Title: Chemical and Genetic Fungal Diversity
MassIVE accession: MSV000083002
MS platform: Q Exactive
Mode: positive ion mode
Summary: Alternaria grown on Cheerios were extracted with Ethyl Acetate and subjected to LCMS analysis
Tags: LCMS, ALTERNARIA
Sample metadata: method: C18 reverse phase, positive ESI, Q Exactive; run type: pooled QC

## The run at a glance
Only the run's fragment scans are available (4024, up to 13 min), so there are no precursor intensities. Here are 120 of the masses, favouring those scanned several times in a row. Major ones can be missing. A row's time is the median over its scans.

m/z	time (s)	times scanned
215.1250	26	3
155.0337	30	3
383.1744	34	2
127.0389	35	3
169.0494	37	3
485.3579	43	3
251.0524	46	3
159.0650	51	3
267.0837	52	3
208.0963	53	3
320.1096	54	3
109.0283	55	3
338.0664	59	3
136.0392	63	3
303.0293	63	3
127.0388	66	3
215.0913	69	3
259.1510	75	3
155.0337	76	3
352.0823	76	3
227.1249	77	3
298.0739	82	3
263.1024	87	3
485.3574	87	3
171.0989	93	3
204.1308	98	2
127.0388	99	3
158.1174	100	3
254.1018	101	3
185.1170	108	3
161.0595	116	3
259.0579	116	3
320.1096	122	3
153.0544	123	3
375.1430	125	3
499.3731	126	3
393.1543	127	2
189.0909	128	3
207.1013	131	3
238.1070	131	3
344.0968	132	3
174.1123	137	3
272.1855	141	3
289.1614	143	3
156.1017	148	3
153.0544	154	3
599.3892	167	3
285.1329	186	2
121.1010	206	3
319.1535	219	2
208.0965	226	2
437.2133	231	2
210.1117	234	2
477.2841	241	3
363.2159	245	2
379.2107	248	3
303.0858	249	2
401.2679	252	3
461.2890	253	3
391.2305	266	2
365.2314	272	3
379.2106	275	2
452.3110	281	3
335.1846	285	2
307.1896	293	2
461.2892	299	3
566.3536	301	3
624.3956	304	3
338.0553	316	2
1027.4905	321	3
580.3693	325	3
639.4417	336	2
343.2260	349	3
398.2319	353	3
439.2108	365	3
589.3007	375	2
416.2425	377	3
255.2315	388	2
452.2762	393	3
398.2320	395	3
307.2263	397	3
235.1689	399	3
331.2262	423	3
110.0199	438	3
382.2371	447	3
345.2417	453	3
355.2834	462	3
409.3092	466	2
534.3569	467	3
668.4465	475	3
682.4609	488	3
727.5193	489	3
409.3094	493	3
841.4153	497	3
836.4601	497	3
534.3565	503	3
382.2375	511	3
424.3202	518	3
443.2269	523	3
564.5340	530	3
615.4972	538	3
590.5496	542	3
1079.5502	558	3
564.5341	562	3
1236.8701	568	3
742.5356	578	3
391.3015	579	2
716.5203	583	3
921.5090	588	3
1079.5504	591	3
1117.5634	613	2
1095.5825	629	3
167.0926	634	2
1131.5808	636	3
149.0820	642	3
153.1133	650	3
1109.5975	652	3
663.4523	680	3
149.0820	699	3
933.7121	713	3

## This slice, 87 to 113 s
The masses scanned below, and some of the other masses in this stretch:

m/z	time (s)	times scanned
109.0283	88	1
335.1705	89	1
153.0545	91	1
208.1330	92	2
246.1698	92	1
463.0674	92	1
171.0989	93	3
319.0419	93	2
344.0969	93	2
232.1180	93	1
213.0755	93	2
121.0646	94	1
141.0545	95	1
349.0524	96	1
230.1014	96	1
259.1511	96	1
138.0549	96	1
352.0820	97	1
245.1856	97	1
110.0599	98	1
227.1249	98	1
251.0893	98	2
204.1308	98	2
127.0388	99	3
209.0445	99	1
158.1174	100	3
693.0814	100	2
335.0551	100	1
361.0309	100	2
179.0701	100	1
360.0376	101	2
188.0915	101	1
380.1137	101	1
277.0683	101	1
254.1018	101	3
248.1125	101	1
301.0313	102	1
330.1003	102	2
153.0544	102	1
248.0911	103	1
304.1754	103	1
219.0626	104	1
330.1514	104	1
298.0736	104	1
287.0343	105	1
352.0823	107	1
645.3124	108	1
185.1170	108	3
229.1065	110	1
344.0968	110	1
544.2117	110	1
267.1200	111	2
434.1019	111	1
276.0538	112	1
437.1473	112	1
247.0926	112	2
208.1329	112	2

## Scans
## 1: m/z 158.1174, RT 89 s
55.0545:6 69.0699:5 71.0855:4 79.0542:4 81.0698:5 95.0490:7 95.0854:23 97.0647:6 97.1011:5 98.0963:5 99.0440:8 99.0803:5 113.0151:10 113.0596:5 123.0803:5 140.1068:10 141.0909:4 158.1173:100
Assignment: The ion is C8H16NO2+. (p = 0.99).
Peak formulas, by exact mass: 158.1173: precursor; 141.0909: C8H13O2+; 140.1068: C8H14NO+; 123.0803: C8H11O+; 113.0596: C6H9O2+; 99.0803: C6H11O+; 99.0440: C5H7O2+; 98.0963: C6H12N+; 97.1011: C7H13+; 97.0647: C6H9O+; 95.0854: C7H11+; 95.0490: C6H7O+; 81.0698: C6H9+; 79.0542: C6H7+; 71.0855: C5H11+; 69.0699: C5H9+; 55.0545: C4H7+

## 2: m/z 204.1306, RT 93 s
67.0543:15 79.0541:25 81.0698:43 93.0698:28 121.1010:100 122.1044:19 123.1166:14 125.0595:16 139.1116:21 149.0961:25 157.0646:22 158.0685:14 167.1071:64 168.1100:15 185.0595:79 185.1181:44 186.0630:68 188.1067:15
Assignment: Likely formula C10H18O4 ([M+H]+, ion C10H19O4+). The selected precursor is its M+1 isotope peak. (p = 0.85)

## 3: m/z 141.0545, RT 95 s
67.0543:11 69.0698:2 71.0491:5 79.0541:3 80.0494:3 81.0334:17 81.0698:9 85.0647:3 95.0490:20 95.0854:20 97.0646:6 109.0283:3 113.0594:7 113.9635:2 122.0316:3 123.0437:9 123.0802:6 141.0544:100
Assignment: Likely formula C7H8O3 ([M+H]+, ion C7H9O3+). (p = 0.73).
Peak formulas, by exact mass: 141.0544: precursor; 123.0437: C7H7O2+; 113.0594: C6H9O2+; 109.0283: C6H5O2+; 97.0646: C6H9O+; 95.0490: C6H7O+; 85.0647: C5H9O+; 81.0334: C5H5O+; 79.0541: C6H7+; 71.0491: C4H7O+; 69.0698: C5H9+; 67.0543: C5H7+

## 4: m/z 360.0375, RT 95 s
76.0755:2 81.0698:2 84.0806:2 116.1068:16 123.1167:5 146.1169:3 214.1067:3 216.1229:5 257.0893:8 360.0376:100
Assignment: Fragments with one fitting formula: 123.1167 C9H15+, 116.1068 C6H14NO+, 84.0806 C5H10N+, 81.0698 C6H9+, 76.0755 C3H10NO+. Ranked ion formulas (unconfirmed): C12H17ClNNaO6P+ 0.13. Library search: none.

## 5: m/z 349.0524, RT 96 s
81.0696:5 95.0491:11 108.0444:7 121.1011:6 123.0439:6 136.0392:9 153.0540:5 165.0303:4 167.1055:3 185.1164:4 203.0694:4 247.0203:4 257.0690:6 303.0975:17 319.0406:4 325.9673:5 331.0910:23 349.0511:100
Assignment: Best ion formula, uncertain: C14H14NaO9+.

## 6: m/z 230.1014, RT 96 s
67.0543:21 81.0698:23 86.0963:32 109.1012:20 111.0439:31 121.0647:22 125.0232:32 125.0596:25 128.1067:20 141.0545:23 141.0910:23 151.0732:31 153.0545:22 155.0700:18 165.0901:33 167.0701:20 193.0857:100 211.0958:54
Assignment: The ion is C10H16NO5+. (p = 0.95).
Peak formulas, by exact mass: 167.0701: C9H11O3+; 155.0700: C8H11O3+; 153.0545: C8H9O3+; 141.0910: C8H13O2+; 141.0545: C7H9O3+; 125.0596: C7H9O2+; 125.0232: C6H5O3+; 121.0647: C8H9O+; 111.0439: C6H7O2+; 109.1012: C8H13+; 81.0698: C6H9+; 67.0543: C5H7+

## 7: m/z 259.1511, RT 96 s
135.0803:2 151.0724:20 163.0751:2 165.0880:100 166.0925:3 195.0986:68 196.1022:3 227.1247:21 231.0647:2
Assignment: Likely formula C9H18N6O3 ([M+H]+, ion C9H19N6O3+). (p = 0.97). Class: Triazines.
Peak formulas, by exact mass: 227.1247: C8H15N6O2+; 195.0986: C7H11N6O+; 165.0880: C6H9N6+
Ranked candidates for C9H18N6O3 [M+H]+: 0.45 COCNc1nc(NCOC)nc(NCOC)n1; 0.24 COCNc1nc(N)nc(N(COC)COC)n1; 0.31 not listed

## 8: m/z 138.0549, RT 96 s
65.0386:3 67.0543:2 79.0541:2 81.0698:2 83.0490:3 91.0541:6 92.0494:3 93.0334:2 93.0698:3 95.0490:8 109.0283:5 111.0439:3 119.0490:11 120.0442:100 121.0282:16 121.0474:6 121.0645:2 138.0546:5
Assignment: The ion is C7H8NO2+. (p = 1.00).
Peak formulas, by exact mass: 138.0546: precursor; 121.0282: C7H5O2+; 120.0442: C7H6NO+; 109.0283: C6H5O2+; 95.0490: C6H7O+

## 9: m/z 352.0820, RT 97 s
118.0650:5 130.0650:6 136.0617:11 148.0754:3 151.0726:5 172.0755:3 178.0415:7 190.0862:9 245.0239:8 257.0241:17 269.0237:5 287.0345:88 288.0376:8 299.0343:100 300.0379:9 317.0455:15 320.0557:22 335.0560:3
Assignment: Tentatively CC(=O)Nc1ccc(C(O)C(CO)NC(=O)C(Cl)Cl)cc1 (C13H16Cl2N2O4, [M+NH4]+). (p = 0.66).
Peak formulas, by exact mass: 320.0557: C12H16Cl2N3O3+; 317.0455: C13H15Cl2N2O3+; 299.0343: C13H13Cl2N2O2+; 287.0345: C12H13Cl2N2O2+; 269.0237: C12H11Cl2N2O+; 257.0241: C11H11Cl2N2O+; 245.0239: C10H11Cl2N2O+; 190.0862: C11H12NO2+; 178.0415: C10H9ClN+; 130.0650: C9H8N+; 118.0650: C8H8N+
Ranked candidates for C13H16Cl2N2O4 [M+NH4]+: 0.66 CC(=O)Nc1ccc(C(O)C(CO)NC(=O)C(Cl)Cl)cc1; 0.03 CC(=O)Nc1cccc(C(O)C(CO)NC(=O)C(Cl)Cl)c1 (in silico); 0.31 not listed

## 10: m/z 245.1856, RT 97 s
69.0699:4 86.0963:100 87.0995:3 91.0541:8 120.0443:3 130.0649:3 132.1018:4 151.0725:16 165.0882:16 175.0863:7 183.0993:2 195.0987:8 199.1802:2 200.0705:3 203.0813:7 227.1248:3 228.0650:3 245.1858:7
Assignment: Likely formula C12H24N2O3 ([M+H]+, ion C12H25N2O3+). (p = 0.99).
Peak formulas, by exact mass: 245.1858: precursor; 132.1018: C6H14NO2+; 91.0541: C7H7+; 86.0963: C5H12N+; 69.0699: C5H9+
Ranked candidates for C12H24N2O3 [M+H]+: 0.09 Isoleucylisoleucine, CCC(C)C(N)C(=O)NC(C(=O)O)C(C)CC; 0.08 H-Leu-Ile-OH, CCC(C)C(NC(=O)C(N)CC(C)C)C(=O)O; 0.07 Leucylleucine, CC(C)CC(N)C(=O)NC(CC(C)C)C(=O)O; 0.05 H-Ile-Leu-OH, CCC(C)C(N)C(=O)NC(CC(C)C)C(=O)O; 0.71 not listed

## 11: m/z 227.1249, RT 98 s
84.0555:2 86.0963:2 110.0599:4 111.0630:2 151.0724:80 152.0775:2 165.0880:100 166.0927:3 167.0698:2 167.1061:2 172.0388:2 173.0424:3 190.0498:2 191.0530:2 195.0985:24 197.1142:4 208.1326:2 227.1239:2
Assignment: Best ion formula, uncertain: C8H15N6O2+. This ion alone may not settle the call. (p = 0.58).
Peak formulas, by exact mass: 227.1239: precursor; 197.1142: C7H13N6O+; 195.0985: C7H11N6O+; 165.0880: C6H9N6+

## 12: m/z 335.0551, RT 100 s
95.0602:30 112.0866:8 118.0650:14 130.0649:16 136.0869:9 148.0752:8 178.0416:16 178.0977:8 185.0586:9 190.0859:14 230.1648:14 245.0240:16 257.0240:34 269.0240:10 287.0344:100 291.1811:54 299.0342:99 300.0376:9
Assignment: Elutes with scan 9, and together they fit one molecule, C13H16Cl2N2O4, as [M+NH4]+ there and [M+H]+ here. [M+H]+ of C13H16Cl2N2O4; a weak lead is CC(=O)Nc1ccc(C(O)C(CO)NC(=O)C(Cl)Cl)cc1 or something close to it. (p = 0.51).
Peak formulas, by exact mass: 299.0342: C13H13Cl2N2O2+; 287.0344: C12H13Cl2N2O2+; 269.0240: C12H11Cl2N2O+; 257.0240: C11H11Cl2N2O+; 245.0240: C10H11Cl2N2O+; 190.0859: C11H12NO2+; 185.0586: C12H9O2+; 178.0416: C10H9ClN+; 148.0752: C9H10NO+; 130.0649: C9H8N+; 118.0650: C8H8N+; 95.0602: C5H7N2+
Ranked candidates for C13H16Cl2N2O4 [M+H]+: 0.34 CC(=O)Nc1ccc(C(O)C(CO)NC(=O)C(Cl)Cl)cc1; 0.66 not listed

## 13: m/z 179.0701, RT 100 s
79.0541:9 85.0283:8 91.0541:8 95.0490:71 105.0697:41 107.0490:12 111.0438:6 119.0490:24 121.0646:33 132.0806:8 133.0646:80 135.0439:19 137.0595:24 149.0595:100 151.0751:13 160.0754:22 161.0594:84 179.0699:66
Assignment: The ion is C10H11O3+. (p = 1.00).
Peak formulas, by exact mass: 179.0699: precursor; 161.0594: C10H9O2+; 151.0751: C9H11O2+; 149.0595: C9H9O2+; 137.0595: C8H9O2+; 135.0439: C8H7O2+; 133.0646: C9H9O+; 121.0646: C8H9O+; 119.0490: C8H7O+; 111.0438: C6H7O2+; 107.0490: C7H7O+; 105.0697: C8H9+; 95.0490: C6H7O+; 91.0541: C7H7+; 85.0283: C4H5O2+; 79.0541: C6H7+

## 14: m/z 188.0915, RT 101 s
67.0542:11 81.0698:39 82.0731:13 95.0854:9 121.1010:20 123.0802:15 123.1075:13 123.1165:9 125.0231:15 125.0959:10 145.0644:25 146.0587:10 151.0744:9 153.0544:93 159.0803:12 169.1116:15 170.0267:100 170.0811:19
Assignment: The ion is C8H14NO4+. A better scan would help confirm this.

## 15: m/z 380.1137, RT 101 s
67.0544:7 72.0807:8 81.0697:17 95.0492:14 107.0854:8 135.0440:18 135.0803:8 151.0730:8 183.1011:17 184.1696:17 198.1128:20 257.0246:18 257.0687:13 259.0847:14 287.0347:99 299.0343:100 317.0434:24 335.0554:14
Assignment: Mass differences fit C2H7N to 335.0554. Fragments with one fitting formula: 135.0803 C9H11O+, 107.0854 C8H11+, 95.0492 C6H7O+, 81.0697 C6H9+, 72.0807 C4H10N+, 67.0544 C5H7+. Formula: undetermined. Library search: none.

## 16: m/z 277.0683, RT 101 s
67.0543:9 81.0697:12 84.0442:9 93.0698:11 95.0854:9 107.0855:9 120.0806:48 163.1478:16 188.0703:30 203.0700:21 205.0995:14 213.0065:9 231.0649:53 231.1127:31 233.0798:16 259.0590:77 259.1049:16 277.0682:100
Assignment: Mass differences fit H2O to 259.0590, CO2 to 233.0798. Fragments with one fitting formula: 107.0855 C8H11+, 95.0854 C7H11+, 93.0698 C7H9+, 84.0442 C4H6NO+, 81.0697 C6H9+, 67.0543 C5H7+. Formula: undetermined. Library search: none.

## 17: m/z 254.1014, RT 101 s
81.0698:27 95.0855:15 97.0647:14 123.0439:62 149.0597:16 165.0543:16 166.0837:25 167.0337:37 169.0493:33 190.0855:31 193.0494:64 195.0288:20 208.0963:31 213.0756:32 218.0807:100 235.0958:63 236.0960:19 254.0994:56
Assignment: Mass differences fit 2 H2O to 218.0807, CH2O2 to 208.0963, C3H9N to 195.0288, CH2O2 + H2O to 190.0855. Fragments with one fitting formula: 169.0493 C8H9O4+, 123.0439 C7H7O2+, 97.0647 C6H9O+, 95.0855 C7H11+, 81.0698 C6H9+. Formula: undetermined. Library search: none.

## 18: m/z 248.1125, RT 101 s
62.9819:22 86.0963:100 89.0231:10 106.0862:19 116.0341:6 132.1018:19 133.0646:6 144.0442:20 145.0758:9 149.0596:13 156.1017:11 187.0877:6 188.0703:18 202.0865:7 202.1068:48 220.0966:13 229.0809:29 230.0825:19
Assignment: Likely formula C10H17NO6 ([M+H]+, ion C10H18NO6+). (p = 0.88). Class: Carboxylic acids and derivatives. A better scan would help confirm this.
Peak formulas, by exact mass: 202.1068: C9H16NO4+; 156.1017: C8H14NO2+; 149.0596: C9H9O2+; 144.0442: C9H6NO+; 133.0646: C9H9O+; 132.1018: C6H14NO2+; 116.0341: C4H6NO3+; 106.0862: C4H12NO2+; 89.0231: C3H5O3+; 86.0963: C5H12N+
Ranked candidates for C10H17NO6 [M+H]+: 0.30 CCC(C)C(NC(=O)CC(O)C(=O)O)C(=O)O; 0.70 not listed

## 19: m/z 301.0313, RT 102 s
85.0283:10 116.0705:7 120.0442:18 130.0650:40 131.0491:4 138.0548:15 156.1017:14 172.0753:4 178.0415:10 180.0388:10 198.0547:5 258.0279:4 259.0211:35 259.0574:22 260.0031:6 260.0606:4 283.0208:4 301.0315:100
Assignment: Likely formula C13H10O7 ([M+Na]+, ion C13H10NaO7+).

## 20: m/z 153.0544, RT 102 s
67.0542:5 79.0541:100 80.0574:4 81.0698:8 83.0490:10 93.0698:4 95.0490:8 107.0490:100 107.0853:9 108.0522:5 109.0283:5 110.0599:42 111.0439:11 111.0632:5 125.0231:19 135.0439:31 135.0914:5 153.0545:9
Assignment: Likely formula C8H8O3 ([M+H]+, ion C8H9O3+). (p = 0.96).
Peak formulas, by exact mass: 153.0545: precursor; 135.0439: C8H7O2+; 125.0231: C6H5O3+; 111.0439: C6H7O2+; 109.0283: C6H5O2+; 107.0490: C7H7O+; 95.0490: C6H7O+; 83.0490: C5H7O+; 81.0698: C6H9+; 79.0541: C6H7+; 67.0542: C5H7+
Ranked candidates for C8H8O3 [M+H]+: 0.06 6,8a-dihydro-4aH-pyrano[3,2-b]pyran-2-one, O=C1C=CC2OCC=CC2O1; 0.06 CC1OC1C=C1C=CC(=O)O1 (in silico); 0.03 5-[(E)-4-hydroxybut-2-enylidene]furan-2-one, O=C1C=CC(=CC=CCO)O1; 0.85 not listed

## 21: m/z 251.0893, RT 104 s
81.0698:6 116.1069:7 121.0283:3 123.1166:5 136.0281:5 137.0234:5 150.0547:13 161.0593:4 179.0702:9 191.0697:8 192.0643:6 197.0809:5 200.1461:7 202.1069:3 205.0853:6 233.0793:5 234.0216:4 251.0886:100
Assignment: Best ion formula, uncertain: C11H16NaO5+. This ion alone may not settle the call. (p = 0.68).
Peak formulas, by exact mass: 251.0886: precursor; 197.0809: C10H13O4+; 191.0697: C11H11O3+; 179.0702: C10H11O3+; 161.0593: C10H9O2+; 137.0234: C7H5O3+; 123.1166: C9H15+; 121.0283: C7H5O2+; 81.0698: C6H9+

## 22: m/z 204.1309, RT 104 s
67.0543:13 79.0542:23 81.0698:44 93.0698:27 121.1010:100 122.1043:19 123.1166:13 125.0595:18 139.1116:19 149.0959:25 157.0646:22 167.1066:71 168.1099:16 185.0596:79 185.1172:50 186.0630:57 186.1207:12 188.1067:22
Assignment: Likely formula C10H18O4 ([M+H]+, ion C10H19O4+). The selected precursor is its M+1 isotope peak. (p = 0.85)

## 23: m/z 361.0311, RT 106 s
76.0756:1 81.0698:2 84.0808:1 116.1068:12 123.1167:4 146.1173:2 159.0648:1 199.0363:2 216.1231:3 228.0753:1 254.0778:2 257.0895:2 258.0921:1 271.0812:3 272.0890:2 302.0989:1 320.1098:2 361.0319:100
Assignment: Fragments with one fitting formula: 146.1173 C7H16NO2+, 123.1167 C9H15+, 116.1068 C6H14NO+, 84.0808 C5H10N+, 81.0698 C6H9+, 76.0756 C3H10NO+. Formula: undetermined. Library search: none.

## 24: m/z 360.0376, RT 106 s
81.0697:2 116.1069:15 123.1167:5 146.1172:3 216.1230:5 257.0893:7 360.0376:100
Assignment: Fragments with one fitting formula: 146.1172 C7H16NO2+, 123.1167 C9H15+, 116.1069 C6H14NO+, 81.0697 C6H9+. Ranked ion formulas (unconfirmed): C12H17ClNNaO6P+ 0.09. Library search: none.

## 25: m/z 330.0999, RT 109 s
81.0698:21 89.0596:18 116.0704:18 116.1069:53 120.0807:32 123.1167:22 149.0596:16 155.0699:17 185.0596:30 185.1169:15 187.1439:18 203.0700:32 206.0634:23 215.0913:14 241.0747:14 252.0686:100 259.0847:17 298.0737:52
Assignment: Likely formula C14H19NO6S ([M+H]+, ion C14H20NO6S+). (p = 0.80).
Peak formulas, by exact mass: 298.0737: C13H16NO5S+; 252.0686: C12H14NO3S+; 241.0747: C8H17O6S+; 215.0913: C10H15O5+; 206.0634: C11H12NOS+; 203.0700: C12H11O3+; 185.1169: C10H17O3+; 185.0596: C12H9O2+; 155.0699: C8H11O3+; 149.0596: C9H9O2+; 123.1167: C9H15+; 120.0807: C8H10N+; 116.1069: C6H14NO+; 116.0704: C5H10NO2+; 89.0596: C4H9O2+; 81.0698: C6H9+
Ranked candidates for C14H19NO6S [M+H]+: 0.19 CC1(C)C2CCC1(CS(=O)(=O)ON1C(=O)CCC1=O)C(=O)C2; 0.81 not listed

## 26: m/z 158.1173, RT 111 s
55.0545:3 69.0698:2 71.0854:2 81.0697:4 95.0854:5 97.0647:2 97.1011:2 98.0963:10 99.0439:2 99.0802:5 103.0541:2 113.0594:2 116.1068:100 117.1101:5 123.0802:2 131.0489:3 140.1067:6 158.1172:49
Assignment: Likely formula C8H15NO2 ([M+H]+, ion C8H16NO2+). (p = 0.74).
Peak formulas, by exact mass: 158.1172: precursor; 140.1067: C8H14NO+; 116.1068: C6H14NO+; 99.0802: C6H11O+; 98.0963: C6H12N+; 95.0854: C7H11+

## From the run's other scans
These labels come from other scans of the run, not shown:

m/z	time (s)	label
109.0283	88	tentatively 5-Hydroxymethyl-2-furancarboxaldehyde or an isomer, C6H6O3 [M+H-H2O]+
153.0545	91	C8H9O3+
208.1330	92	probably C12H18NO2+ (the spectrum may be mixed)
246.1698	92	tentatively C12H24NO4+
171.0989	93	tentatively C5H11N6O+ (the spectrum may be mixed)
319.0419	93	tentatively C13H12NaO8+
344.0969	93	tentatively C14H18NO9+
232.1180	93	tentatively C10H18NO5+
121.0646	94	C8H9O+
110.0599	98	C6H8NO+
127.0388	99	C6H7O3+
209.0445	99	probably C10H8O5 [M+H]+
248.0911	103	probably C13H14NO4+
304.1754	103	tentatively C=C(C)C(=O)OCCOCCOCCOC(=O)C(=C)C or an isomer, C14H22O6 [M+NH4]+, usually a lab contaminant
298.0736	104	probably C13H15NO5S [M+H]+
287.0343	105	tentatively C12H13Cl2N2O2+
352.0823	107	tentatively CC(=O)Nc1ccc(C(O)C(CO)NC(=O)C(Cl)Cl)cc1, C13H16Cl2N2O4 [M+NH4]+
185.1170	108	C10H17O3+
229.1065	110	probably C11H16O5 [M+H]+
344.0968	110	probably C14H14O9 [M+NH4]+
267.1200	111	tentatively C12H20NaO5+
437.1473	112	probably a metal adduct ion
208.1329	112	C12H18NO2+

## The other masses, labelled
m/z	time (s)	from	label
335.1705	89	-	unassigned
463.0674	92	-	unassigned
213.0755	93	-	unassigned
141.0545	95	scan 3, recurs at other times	probably C7H8O3 [M+H]+ (perhaps background, or a peak's tail)
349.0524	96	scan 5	tentatively C14H14NaO9+
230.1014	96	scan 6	C10H16NO5+
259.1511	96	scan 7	probably C9H18N6O3 [M+H]+
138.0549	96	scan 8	C7H8NO2+
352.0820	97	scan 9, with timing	probably [M+NH4]+ of the molecule that gives 335.0551 (tentatively CC(=O)Nc1ccc(C(O)C(CO)NC(=O)C(Cl)Cl)cc1 or an isomer)
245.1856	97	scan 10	probably C12H24N2O3 [M+H]+
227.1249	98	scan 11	tentatively C8H15N6O2+
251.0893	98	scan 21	tentatively C11H16NaO5+
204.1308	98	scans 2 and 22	perhaps an isotope peak of C10H19O4+
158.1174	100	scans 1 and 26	probably C8H15NO2 [M+H]+
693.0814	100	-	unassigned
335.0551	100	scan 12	tentatively CC(=O)Nc1ccc(C(O)C(CO)NC(=O)C(Cl)Cl)cc1 or an isomer, C13H16Cl2N2O4 [M+H]+
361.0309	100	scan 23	unassigned
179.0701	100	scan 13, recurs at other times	C10H11O3+ (perhaps background, or a peak's tail)
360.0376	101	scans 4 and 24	unassigned
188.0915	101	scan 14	probably C8H14NO4+
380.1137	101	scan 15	unassigned
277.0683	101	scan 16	unassigned
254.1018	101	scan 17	unassigned
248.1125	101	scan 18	probably C10H17NO6 [M+H]+
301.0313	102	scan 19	probably C13H10O7 [M+Na]+
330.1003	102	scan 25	probably C14H19NO6S [M+H]+
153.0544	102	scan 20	probably C8H8O3 [M+H]+
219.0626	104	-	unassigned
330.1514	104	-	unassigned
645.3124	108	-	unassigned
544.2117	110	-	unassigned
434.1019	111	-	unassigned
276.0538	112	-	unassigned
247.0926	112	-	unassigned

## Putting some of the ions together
- At 100 s, 2 masses probably come from one molecule, tentatively CC(=O)Nc1ccc(C(O)C(CO)NC(=O)C(Cl)Cl)cc1 or an isomer (C13H16Cl2N2O4): 335.0551 [M+H]+ and 352.0820 [M+NH4]+.